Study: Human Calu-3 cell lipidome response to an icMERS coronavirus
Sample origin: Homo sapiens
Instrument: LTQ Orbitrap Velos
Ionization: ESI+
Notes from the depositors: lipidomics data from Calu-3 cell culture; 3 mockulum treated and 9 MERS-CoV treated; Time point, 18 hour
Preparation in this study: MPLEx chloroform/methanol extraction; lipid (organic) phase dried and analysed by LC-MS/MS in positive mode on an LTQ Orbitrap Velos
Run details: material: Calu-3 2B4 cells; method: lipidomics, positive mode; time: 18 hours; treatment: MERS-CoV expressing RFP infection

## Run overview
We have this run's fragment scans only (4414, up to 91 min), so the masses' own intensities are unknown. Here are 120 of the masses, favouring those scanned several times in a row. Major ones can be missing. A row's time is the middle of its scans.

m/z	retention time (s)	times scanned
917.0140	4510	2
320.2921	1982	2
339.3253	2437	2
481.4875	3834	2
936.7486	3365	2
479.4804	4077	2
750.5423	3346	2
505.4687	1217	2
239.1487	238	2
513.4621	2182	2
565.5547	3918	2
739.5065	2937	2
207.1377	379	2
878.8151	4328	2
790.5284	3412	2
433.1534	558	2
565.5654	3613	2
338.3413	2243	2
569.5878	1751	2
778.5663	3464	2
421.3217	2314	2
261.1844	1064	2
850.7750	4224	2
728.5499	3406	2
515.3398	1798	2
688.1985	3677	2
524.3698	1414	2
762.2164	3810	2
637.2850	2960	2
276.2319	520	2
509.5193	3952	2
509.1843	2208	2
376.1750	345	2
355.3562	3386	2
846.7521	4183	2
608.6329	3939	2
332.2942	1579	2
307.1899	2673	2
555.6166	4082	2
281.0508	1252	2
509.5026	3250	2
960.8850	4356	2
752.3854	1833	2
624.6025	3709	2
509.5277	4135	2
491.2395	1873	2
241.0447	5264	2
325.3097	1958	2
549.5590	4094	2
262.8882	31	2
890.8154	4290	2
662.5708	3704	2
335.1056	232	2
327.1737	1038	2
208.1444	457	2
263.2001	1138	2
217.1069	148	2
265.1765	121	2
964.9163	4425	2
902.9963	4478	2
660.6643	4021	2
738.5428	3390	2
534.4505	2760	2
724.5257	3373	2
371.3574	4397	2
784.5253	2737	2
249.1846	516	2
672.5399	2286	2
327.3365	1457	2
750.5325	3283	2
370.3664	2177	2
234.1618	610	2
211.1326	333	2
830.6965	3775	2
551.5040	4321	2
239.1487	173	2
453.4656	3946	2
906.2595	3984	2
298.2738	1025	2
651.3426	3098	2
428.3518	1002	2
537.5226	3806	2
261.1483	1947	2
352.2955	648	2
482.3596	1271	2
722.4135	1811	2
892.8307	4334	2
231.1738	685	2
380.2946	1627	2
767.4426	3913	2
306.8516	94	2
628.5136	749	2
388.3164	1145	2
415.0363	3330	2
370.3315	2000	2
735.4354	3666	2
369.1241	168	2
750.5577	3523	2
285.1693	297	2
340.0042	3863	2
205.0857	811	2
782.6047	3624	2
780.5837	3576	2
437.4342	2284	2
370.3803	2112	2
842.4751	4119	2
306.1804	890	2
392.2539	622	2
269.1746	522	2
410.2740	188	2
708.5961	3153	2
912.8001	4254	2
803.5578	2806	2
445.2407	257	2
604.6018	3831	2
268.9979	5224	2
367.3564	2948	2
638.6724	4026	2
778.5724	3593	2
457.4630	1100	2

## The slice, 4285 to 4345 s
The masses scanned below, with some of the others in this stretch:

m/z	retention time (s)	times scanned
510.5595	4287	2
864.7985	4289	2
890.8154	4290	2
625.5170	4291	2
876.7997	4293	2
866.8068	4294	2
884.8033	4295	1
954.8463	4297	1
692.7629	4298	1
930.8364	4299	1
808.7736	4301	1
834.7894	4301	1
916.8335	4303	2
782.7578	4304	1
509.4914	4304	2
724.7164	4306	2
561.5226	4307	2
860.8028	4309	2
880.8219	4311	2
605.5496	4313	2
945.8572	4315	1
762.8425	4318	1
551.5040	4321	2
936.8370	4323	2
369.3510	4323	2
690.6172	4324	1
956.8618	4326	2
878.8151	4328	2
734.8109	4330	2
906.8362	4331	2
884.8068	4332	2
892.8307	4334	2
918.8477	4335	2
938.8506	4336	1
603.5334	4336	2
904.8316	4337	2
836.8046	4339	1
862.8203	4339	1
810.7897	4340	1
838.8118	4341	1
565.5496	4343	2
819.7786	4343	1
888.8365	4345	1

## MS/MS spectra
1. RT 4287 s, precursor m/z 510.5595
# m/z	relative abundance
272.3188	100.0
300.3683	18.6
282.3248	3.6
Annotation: Ion formula C34H72NO+; adduct and structure open. A better scan would help confirm this. Some main peaks are unassigned, so the spectrum may be mixed.

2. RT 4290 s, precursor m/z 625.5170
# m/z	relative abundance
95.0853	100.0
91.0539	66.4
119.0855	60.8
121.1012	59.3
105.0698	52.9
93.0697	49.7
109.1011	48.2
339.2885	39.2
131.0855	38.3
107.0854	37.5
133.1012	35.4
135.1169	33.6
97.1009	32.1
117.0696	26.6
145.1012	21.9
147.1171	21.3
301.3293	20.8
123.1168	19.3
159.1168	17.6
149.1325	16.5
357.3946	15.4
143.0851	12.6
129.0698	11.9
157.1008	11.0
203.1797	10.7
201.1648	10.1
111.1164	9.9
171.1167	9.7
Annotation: Likely formula C41H70O5 ([M+H-H2O]+, ion C41H69O4+). Class: Glycerolipids.
Fragment ions: 91.0539 C7H7+; 93.0697 C7H9+; 95.0853 C7H11+; 97.1009 C7H13+; 105.0698 C8H9+; 107.0854 C8H11+; 109.1011 C8H13+; 111.1164 C8H15+; 117.0696 C9H9+; 119.0855 C9H11+; 121.1012 C9H13+; 123.1168 C9H15+; 129.0698 C10H9+; 131.0855 C10H11+; 133.1012 C10H13+; 135.1169 C10H15+; 143.0851 C11H11+; 145.1012 C11H13+; 147.1171 C11H15+; 149.1325 C11H17+; 157.1008 C12H13+; 159.1168 C12H15+; 171.1167 C13H15+; 203.1797 C15H23+; 339.2885 C21H39O3+

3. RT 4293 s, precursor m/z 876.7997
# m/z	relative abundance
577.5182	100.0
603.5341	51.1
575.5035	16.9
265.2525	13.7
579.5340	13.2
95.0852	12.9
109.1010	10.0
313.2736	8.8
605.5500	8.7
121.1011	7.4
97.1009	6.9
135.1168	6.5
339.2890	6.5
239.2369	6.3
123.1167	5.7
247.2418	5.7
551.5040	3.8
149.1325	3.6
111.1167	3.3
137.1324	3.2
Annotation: Level 3: TG 52:2 | C55H102O6 | [M+NH4]+.
Fragment ions: 95.0852 C7H11+; 97.1009 C7H13+; 109.1010 C8H13+; 121.1011 C9H13+; 123.1167 C9H15+; 135.1168 C10H15+; 239.2369 C16H31O+; 247.2418 C18H31+; 265.2525 C18H33O+; 313.2736 C19H37O3+; 339.2890 C21H39O3+; 575.5035 C37H67O4+; 577.5182 C37H69O4+; 579.5340 C37H71O4+; 603.5341 C39H71O4+; 605.5500 C39H73O4+

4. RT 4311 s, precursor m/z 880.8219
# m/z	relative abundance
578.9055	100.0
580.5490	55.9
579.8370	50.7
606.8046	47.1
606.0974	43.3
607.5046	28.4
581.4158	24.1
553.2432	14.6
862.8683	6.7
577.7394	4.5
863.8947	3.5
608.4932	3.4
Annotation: Ion formula probably C55H108NO6+. What was isolated is the M+2 isotope of that ion.

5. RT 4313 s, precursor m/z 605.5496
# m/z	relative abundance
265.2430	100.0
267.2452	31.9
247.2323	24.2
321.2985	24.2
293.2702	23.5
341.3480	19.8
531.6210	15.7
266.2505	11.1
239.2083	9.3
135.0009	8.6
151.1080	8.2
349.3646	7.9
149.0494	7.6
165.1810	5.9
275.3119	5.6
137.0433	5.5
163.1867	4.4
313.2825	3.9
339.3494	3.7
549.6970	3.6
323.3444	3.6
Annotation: Ion formula C39H73O4+; adduct and structure open. A better scan would help confirm this.

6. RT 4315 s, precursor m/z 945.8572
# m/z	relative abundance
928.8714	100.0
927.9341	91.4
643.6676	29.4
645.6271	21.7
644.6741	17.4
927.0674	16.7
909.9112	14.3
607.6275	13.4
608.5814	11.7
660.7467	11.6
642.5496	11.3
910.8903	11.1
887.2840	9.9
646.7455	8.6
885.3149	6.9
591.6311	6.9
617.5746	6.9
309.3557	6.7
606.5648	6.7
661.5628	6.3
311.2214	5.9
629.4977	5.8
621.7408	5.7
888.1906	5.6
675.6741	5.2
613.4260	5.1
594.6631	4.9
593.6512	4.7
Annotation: Ion formula probably C59H113N2O6+. This ion alone may not settle the call.

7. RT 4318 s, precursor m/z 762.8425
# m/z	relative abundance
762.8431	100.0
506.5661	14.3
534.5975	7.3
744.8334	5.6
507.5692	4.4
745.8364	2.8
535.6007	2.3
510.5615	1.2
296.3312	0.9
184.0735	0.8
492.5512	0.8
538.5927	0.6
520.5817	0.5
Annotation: [M]+ of C52H108NO; a weak lead is hexadecyl-hydroxy-dioctadecylazanium, CCCCCCCCCCCCCCCCCC[N+](O)(CCCCCCCCCCCCCCCC)CCCCCCCCCCCCCCCCCC or something close to it.
Fragment ions: 296.3312 C20H42N+; 492.5512 C34H70N+; 506.5661 C35H72N+; 510.5615 C34H72NO+; 534.5975 C37H76N+; 538.5927 C36H76NO+; 744.8334 C52H106N+ loss of H2O; 762.8431 precursor

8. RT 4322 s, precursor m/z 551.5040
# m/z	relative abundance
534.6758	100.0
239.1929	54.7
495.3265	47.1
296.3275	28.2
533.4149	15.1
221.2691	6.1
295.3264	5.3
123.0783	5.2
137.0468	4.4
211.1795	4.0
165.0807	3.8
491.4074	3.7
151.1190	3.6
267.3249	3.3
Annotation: Ion formula C35H67O4+; adduct and structure open. A better scan would help confirm this.

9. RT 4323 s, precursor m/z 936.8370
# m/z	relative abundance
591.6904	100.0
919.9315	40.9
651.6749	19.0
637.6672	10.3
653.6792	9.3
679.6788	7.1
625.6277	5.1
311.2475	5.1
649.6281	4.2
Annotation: Ion formula probably C61H110NO5+. A better scan would help confirm this.

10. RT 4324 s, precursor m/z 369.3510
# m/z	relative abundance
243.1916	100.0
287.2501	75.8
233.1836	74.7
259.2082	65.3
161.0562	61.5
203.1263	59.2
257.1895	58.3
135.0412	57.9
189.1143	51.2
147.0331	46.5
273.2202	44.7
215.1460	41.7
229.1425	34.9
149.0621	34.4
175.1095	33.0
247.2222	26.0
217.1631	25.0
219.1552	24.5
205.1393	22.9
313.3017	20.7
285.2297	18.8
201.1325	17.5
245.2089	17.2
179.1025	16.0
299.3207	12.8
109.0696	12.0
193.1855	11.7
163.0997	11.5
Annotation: Ion formula C27H45+; adduct and structure open. A better scan would help confirm this. Some main peaks are unassigned, so the spectrum may be mixed.

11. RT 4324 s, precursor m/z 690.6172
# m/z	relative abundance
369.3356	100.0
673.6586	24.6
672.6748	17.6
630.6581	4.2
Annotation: Ion formula probably C47H80NO2+. A better scan would help confirm this.

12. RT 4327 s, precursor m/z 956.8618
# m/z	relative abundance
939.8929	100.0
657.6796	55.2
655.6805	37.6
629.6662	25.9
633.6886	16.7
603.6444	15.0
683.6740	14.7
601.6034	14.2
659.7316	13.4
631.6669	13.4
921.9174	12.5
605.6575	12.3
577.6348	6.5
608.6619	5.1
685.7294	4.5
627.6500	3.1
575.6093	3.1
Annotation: Ion formula probably C61H114NO6+.

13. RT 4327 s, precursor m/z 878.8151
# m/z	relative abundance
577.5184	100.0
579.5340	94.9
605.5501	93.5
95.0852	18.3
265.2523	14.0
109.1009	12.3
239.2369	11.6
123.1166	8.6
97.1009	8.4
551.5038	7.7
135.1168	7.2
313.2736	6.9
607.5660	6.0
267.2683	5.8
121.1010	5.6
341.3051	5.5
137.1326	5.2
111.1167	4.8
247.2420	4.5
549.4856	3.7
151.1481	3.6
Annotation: [M+NH4]+ of TG 52:1, C55H104O6 (rule-based lipid annotation).
Fragment ions: 95.0852 C7H11+; 97.1009 C7H13+; 109.1009 C8H13+; 111.1167 C8H15+; 121.1010 C9H13+; 123.1166 C9H15+; 135.1168 C10H15+; 137.1326 C10H17+; 239.2369 C16H31O+; 247.2420 C18H31+; 265.2523 C18H33O+; 267.2683 C18H35O+; 313.2736 C19H37O3+; 341.3051 C21H41O3+; 551.5038 C35H67O4+; 577.5184 C37H69O4+; 579.5340 C37H71O4+; 605.5501 C39H73O4+; 607.5660 C39H75O4+

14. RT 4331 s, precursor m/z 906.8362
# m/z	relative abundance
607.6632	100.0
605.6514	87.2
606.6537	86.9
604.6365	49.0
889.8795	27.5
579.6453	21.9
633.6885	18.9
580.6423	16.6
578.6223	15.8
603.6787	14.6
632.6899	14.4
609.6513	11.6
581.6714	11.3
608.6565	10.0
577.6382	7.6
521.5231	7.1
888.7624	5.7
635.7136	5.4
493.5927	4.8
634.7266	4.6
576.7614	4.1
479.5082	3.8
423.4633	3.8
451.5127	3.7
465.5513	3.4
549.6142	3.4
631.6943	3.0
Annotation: Ion formula probably C57H110NO6+. What was isolated is the M+2 isotope of that ion.

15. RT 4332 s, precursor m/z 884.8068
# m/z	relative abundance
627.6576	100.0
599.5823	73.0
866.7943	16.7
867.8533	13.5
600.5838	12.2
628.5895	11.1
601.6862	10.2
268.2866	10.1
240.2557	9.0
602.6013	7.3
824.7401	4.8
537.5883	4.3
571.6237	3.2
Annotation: Ion formula probably C55H107NNaO5+. This ion alone may not settle the call.

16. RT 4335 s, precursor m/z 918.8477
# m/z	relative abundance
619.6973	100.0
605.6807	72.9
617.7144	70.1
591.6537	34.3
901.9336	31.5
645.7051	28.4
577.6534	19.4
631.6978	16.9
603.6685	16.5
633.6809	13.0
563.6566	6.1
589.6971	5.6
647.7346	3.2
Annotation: Ion formula probably C58H112NO6+. Class: Glycerolipids.

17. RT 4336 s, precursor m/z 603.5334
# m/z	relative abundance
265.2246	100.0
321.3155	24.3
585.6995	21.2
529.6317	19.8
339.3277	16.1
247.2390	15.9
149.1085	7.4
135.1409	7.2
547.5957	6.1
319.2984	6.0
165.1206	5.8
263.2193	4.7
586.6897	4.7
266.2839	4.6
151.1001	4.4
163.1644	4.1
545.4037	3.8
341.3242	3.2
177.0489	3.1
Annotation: Ion formula probably C39H71O4+.

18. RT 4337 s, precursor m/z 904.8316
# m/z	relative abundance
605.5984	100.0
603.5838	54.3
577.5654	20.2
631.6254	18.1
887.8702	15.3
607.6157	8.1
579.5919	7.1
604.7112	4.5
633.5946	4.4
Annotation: Ion formula C57H110NO6+; adduct and structure open. A better scan would help confirm this.

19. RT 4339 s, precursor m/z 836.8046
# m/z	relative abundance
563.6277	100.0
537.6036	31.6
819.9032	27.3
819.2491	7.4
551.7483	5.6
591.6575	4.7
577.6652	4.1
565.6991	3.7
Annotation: Ion formula probably C53H106NO5+. Some main peaks are unassigned, so the spectrum may be mixed.

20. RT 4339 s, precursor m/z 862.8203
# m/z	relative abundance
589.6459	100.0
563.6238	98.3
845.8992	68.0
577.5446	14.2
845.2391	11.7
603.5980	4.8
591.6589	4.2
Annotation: Ion formula probably C55H108NO5+. A better scan would help confirm this.

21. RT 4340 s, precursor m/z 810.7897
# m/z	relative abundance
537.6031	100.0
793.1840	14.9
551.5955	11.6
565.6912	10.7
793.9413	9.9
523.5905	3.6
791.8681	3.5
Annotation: Ion formula probably C51H104NO5+. A better scan would help confirm this.

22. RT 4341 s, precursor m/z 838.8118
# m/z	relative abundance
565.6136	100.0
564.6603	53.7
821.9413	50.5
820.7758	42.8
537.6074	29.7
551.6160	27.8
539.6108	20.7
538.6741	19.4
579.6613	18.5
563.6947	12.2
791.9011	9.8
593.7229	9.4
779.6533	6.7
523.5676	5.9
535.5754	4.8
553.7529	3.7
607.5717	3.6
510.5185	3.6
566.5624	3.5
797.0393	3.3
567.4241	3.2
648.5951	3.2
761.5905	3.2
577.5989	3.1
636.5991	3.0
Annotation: Ion formula probably C53H106NO5+. What was isolated is the M+2 isotope of that ion.

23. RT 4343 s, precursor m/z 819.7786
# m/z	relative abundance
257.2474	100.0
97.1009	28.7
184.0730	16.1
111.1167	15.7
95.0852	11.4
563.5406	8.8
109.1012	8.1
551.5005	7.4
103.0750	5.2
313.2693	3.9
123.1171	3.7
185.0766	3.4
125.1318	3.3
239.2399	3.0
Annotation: Likely formula C53H102O5 ([M+H]+, ion C53H103O5+). Class: Glycerolipids.
Fragment ions: 95.0852 C7H11+; 97.1009 C7H13+; 103.0750 C5H11O2+; 109.1012 C8H13+; 111.1167 C8H15+; 257.2474 C16H33O2+; 563.5406 C37H71O3+

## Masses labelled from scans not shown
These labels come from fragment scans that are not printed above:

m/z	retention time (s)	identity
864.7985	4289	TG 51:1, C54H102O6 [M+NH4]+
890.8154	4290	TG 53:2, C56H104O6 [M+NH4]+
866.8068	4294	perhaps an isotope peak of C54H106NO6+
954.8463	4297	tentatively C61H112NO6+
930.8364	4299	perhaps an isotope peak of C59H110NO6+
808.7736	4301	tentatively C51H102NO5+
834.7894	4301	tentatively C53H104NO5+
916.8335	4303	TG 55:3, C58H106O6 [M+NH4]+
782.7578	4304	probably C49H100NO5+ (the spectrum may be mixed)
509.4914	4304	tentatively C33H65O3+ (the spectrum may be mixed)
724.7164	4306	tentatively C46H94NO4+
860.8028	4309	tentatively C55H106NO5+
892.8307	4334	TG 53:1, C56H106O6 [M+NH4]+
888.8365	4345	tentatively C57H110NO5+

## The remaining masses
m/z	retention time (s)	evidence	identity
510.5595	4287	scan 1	probably C34H72NO+ (the spectrum may be mixed)
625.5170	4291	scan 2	probably C41H70O5 [M+H-H2O]+
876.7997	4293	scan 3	TG 52:2, C55H102O6 [M+NH4]+
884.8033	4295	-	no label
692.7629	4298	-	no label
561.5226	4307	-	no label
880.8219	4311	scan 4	perhaps an isotope peak of C55H108NO6+
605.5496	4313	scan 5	probably C39H73O4+
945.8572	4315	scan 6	tentatively C59H113N2O6+
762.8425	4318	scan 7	tentatively hexadecyl-hydroxy-dioctadecylazanium or an isomer, C52H108NO [M]+, usually a lab contaminant
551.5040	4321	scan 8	probably C35H67O4+
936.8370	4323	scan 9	tentatively C61H110NO5+
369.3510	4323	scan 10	probably C27H45+ (the spectrum may be mixed)
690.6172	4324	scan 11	tentatively C47H80NO2+
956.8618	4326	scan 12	tentatively C61H114NO6+
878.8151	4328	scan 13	TG 52:1, C55H104O6 [M+NH4]+
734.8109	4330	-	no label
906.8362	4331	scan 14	perhaps an isotope peak of C57H110NO6+
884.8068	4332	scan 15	tentatively C55H107NNaO5+
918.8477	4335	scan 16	tentatively C58H112NO6+
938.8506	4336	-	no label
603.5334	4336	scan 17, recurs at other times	tentatively C39H71O4+ (perhaps background, or a peak's tail)
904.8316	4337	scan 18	probably C57H110NO6+
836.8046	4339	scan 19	tentatively C53H106NO5+ (the spectrum may be mixed)
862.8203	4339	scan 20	tentatively C55H108NO5+
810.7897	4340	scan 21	tentatively C51H104NO5+
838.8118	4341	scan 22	perhaps an isotope peak of C53H106NO5+
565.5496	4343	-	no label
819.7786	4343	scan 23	probably C53H102O5 [M+H]+